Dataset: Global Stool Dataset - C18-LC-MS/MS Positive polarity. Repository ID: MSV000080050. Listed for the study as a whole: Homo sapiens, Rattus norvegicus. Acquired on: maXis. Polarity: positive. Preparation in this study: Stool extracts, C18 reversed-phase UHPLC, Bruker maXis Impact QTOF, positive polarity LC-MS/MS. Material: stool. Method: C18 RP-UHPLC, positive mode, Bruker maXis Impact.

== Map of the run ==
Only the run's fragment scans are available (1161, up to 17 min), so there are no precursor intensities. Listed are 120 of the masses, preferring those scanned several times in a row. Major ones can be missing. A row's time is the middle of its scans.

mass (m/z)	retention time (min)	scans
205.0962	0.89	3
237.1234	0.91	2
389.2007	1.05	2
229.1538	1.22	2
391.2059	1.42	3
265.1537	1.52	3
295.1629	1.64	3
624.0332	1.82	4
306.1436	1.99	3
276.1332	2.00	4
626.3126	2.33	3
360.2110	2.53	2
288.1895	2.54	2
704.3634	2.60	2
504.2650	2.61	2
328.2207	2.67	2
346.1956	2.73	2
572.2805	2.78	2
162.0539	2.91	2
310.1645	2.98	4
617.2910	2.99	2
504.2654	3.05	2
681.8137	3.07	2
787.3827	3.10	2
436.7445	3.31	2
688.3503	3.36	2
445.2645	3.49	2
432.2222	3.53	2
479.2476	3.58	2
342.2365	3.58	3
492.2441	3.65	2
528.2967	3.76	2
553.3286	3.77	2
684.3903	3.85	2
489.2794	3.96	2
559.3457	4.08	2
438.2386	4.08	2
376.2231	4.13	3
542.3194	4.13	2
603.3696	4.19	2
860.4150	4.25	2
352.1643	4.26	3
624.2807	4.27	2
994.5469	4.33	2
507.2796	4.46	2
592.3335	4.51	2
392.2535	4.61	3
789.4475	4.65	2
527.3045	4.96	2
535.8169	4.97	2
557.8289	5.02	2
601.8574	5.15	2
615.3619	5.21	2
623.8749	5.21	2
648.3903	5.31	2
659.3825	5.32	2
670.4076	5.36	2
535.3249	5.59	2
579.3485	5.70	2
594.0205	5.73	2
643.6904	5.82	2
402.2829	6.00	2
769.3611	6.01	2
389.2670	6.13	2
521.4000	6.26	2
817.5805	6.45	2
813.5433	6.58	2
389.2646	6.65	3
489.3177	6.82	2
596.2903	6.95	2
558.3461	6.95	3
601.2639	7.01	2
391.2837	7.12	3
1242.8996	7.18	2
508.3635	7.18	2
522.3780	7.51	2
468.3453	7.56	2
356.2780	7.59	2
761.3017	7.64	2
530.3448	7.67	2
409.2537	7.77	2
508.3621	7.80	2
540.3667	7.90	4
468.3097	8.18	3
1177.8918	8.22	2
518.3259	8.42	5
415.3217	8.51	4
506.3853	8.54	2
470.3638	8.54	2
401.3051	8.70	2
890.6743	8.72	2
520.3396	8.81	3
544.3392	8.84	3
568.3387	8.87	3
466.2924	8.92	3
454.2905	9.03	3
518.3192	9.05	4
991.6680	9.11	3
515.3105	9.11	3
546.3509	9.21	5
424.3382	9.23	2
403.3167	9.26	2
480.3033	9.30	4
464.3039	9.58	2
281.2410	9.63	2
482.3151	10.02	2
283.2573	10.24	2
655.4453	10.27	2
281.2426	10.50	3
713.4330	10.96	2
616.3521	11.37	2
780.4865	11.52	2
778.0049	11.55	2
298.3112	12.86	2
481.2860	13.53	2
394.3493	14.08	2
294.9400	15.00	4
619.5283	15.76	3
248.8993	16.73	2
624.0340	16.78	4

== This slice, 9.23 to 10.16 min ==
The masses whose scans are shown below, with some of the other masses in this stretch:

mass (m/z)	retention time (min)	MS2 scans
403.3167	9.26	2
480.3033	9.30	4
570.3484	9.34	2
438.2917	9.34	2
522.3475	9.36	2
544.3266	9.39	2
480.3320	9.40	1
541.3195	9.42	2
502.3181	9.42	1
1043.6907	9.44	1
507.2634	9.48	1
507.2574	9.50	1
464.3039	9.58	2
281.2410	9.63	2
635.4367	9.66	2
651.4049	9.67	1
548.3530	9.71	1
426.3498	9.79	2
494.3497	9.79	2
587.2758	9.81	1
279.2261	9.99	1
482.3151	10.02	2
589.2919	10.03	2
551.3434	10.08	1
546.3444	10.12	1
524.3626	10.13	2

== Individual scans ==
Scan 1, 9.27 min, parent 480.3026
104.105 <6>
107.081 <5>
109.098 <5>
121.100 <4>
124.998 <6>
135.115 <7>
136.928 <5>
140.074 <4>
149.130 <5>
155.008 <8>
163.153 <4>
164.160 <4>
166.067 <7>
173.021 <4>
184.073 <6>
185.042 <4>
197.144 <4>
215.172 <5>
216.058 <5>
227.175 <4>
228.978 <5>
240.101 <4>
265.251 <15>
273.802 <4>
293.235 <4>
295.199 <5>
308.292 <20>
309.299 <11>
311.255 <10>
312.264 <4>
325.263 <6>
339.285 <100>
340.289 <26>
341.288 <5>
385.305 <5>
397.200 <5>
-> Best ion formula, uncertain: C23H47NO7P+. Confidence 0.90. Likely class: Glycerophospholipids. A better scan would help confirm this.
Peaks:
339.285 C21H39O3+
311.255 C19H35O3+
308.292 C20H38NO+
295.199 C14H32O4P+
265.251 C18H33O+
149.130 C11H17+
135.115 C10H15+
124.998 C2H6O4P+
104.105 C5H14NO+

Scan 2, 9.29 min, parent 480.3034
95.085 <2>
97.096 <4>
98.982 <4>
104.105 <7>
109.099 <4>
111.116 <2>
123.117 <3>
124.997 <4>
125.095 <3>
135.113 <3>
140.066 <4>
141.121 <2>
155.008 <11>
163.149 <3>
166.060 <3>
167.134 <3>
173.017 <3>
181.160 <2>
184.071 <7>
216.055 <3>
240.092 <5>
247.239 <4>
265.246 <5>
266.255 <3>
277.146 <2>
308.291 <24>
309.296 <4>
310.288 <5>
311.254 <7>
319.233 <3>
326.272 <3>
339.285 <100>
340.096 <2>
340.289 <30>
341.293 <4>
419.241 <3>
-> Ion formula C23H47NO7P+; adduct and structure open. Confidence 0.94. Likely class: Glycerophospholipids. A better scan would help confirm this.
Peaks:
339.285 C21H39O3+
311.254 C19H35O3+
308.291 C20H38NO+
247.239 C18H31+
184.071 C5H15NO4P+
155.008 C3H8O5P+
104.105 C5H14NO+

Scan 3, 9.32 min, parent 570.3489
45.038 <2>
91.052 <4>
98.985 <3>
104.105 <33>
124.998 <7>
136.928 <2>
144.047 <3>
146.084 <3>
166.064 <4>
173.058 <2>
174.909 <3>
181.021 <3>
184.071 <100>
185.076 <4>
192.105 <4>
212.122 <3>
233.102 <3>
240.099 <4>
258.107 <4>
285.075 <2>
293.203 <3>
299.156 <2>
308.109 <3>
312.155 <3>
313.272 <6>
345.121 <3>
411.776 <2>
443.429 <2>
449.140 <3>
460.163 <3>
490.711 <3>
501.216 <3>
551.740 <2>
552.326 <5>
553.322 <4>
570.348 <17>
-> Best ion formula, uncertain: C30H53NO7P+. A better scan would help confirm this. Confidence 0.85.
Peaks:
570.348 C30H53NO7P+ (precursor)
553.322 C30H50O7P+ (NH3 lost)
313.272 C19H37O3+
184.071 C5H15NO4P+
124.998 C2H6O4P+
104.105 C5H14NO+

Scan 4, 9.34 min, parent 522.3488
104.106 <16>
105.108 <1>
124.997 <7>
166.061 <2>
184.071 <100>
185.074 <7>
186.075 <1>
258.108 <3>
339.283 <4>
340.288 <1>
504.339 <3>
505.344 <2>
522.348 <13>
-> Ion formula C26H53NO7P+; adduct and structure open. Confidence 0.93. Likely class: Glycerophospholipids. A better scan would help confirm this.
Peaks:
522.348 C26H53NO7P+ (precursor)
184.071 C5H15NO4P+
104.106 C5H14NO+

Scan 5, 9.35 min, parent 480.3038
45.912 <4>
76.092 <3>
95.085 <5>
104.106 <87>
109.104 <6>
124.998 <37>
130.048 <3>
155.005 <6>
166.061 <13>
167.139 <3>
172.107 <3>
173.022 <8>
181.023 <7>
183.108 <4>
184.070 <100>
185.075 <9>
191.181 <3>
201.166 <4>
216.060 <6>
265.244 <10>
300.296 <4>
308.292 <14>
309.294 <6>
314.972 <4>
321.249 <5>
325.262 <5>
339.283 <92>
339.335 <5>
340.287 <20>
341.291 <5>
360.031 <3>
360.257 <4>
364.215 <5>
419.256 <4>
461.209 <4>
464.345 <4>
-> Ion formula C23H47NO7P+; adduct and structure open. Confidence 1.00. Likely class: Glycerophospholipids.
Peaks:
308.292 C20H38NO+
166.061 C5H13NO3P+
124.998 C2H6O4P+
104.106 C5H14NO+
95.085 C7H11+

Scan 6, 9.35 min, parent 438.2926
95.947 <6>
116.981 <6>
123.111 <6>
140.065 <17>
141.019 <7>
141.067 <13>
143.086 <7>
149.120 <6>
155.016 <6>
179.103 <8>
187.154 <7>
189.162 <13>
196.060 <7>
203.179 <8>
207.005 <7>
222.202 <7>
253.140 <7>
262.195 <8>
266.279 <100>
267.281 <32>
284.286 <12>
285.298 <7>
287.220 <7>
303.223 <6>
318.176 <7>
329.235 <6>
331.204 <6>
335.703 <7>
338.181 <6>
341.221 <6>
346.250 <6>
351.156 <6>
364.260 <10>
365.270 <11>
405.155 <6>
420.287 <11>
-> Ion formula C21H45NO6P+; adduct and structure open. A better scan would help confirm this.

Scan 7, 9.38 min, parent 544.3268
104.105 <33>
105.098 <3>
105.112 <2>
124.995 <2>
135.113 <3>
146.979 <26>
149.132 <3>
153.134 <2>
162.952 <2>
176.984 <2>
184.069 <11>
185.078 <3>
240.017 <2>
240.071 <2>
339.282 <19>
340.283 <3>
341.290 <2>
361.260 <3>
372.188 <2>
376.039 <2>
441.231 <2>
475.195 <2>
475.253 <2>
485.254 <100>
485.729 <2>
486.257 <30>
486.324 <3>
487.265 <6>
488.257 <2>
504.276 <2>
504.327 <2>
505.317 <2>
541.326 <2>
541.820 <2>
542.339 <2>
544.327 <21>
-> Precursor loses C3H9N to 485.254. Low-mass fragments fit 104.105 C5H14NO+.

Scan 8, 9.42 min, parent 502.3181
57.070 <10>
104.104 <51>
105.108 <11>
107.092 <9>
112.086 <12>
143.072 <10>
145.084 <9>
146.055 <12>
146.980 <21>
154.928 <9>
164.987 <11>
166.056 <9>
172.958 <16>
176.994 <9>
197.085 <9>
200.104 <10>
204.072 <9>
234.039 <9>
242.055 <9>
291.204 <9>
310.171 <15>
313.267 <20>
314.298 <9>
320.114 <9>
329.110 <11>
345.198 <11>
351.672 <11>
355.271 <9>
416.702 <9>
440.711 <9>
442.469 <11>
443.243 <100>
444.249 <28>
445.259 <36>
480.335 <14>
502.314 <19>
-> Precursor loses C3H9N to 443.243. Low-mass fragments fit 57.070 C4H9+.

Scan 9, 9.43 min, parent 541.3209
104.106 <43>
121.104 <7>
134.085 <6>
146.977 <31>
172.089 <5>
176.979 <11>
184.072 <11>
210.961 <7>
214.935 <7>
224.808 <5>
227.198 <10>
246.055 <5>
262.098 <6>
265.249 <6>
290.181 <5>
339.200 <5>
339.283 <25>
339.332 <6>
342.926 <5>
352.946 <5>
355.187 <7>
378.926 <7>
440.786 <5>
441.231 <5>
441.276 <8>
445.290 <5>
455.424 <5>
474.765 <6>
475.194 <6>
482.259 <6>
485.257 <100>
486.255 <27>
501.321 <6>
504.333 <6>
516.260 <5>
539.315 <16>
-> Precursor loses C4H8 to 485.257. Low-mass fragments fit 104.106 C5H14NO+.

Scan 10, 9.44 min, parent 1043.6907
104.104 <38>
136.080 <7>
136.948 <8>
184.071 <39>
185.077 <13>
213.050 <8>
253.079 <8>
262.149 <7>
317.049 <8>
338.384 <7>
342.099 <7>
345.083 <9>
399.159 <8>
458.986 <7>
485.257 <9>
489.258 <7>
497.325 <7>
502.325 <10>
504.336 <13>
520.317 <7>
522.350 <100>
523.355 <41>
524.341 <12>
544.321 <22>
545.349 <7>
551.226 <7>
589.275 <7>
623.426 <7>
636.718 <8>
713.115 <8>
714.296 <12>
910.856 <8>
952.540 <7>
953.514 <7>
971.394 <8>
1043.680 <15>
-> Best ion formula, uncertain: C52H105N2O14P2+. A better scan would help confirm this. Some main peaks are unassigned, so the spectrum may be mixed.

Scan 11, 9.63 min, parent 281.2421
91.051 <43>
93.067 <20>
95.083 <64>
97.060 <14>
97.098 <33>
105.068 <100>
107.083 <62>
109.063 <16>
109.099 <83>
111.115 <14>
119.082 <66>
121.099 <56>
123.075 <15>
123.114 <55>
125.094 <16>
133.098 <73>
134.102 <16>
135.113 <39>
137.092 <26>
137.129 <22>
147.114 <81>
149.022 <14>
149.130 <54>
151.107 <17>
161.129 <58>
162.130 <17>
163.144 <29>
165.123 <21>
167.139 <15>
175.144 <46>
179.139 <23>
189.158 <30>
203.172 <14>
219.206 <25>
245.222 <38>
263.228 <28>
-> Precursor loses 2 H2O to 245.222.

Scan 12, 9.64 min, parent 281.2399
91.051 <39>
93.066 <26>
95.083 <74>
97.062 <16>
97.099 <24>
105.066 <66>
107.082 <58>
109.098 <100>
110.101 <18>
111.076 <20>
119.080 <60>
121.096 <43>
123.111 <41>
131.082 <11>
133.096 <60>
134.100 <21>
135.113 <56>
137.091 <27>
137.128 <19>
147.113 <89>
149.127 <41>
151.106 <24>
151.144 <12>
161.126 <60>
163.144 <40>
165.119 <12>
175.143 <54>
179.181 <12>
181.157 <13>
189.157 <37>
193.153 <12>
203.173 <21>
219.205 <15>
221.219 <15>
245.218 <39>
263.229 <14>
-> Precursor loses H2O to 263.229, 2 H2O to 245.218, C2H4O2 to 221.219. Low-mass fragments fit 149.127 C6H17N2O2+.

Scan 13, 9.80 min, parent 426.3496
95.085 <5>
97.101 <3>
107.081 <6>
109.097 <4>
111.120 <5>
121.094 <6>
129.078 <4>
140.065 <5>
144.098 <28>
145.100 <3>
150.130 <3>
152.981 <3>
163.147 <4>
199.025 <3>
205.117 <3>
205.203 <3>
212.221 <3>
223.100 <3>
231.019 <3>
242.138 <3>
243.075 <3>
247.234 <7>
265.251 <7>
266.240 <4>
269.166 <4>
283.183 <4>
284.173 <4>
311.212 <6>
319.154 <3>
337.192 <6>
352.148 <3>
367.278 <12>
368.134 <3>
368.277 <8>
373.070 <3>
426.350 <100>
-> Precursor loses C3H9N to 367.278. Low-mass fragments fit 97.101 C7H13+.

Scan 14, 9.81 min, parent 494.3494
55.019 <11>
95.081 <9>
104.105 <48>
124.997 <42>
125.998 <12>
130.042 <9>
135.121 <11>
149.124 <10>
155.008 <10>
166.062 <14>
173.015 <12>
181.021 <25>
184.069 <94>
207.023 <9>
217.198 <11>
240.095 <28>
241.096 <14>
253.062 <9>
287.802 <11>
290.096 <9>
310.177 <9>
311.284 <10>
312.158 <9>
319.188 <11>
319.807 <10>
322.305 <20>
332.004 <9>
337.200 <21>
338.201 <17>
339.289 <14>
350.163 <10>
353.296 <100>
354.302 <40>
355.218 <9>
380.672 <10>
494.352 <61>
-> Low-mass fragments fit 104.105 C5H14NO+, 55.019 C3H3O+.

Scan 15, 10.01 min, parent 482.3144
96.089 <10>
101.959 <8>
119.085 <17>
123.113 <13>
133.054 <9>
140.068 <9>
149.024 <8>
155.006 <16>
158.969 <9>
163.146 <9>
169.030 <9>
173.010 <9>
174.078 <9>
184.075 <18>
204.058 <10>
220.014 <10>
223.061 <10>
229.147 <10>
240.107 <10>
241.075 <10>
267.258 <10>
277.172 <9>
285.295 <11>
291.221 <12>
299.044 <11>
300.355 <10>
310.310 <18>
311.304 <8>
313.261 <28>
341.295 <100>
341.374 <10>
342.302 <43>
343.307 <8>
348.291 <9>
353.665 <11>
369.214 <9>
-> Precursor loses C2H8NO4P to 341.295.

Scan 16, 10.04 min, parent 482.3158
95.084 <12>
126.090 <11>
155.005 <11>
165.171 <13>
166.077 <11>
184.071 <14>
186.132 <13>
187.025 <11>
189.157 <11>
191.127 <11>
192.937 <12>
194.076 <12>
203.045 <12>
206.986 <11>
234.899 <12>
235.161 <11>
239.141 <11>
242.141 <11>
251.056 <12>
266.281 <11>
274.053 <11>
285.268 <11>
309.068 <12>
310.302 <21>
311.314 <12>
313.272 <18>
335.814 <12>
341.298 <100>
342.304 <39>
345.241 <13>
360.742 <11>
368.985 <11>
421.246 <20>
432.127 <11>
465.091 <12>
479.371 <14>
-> Precursor loses C2H8NO4P to 341.298.

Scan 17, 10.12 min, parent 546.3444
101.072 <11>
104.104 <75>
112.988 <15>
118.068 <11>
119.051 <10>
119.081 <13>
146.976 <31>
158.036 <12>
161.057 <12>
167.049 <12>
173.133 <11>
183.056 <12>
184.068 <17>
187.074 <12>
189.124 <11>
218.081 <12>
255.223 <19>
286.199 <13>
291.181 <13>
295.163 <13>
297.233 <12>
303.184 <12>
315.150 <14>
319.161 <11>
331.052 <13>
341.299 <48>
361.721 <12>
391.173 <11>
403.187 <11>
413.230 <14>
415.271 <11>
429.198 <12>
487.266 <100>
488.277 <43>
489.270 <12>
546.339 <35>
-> Precursor loses C3H9N to 487.266. Low-mass fragments fit 101.072 C4H9N2O+.

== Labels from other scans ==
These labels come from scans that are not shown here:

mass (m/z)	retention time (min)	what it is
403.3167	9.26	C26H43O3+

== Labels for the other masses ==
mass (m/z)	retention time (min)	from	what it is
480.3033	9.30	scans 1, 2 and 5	tentatively C23H47NO7P+
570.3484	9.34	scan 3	tentatively C30H53NO7P+
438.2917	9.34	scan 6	probably C21H45NO6P+
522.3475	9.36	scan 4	probably C26H53NO7P+
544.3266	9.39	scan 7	not assigned
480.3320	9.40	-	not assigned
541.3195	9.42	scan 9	not assigned
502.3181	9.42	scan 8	not assigned
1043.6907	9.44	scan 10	tentatively C52H105N2O14P2+ (the spectrum may be mixed)
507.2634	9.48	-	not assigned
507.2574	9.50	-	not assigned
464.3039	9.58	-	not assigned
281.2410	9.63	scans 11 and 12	not assigned
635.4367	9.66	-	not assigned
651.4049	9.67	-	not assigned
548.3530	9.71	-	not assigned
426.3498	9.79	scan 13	not assigned
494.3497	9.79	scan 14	not assigned
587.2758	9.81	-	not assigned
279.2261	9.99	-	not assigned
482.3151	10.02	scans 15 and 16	not assigned
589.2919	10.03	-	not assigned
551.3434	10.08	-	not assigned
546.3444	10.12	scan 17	not assigned
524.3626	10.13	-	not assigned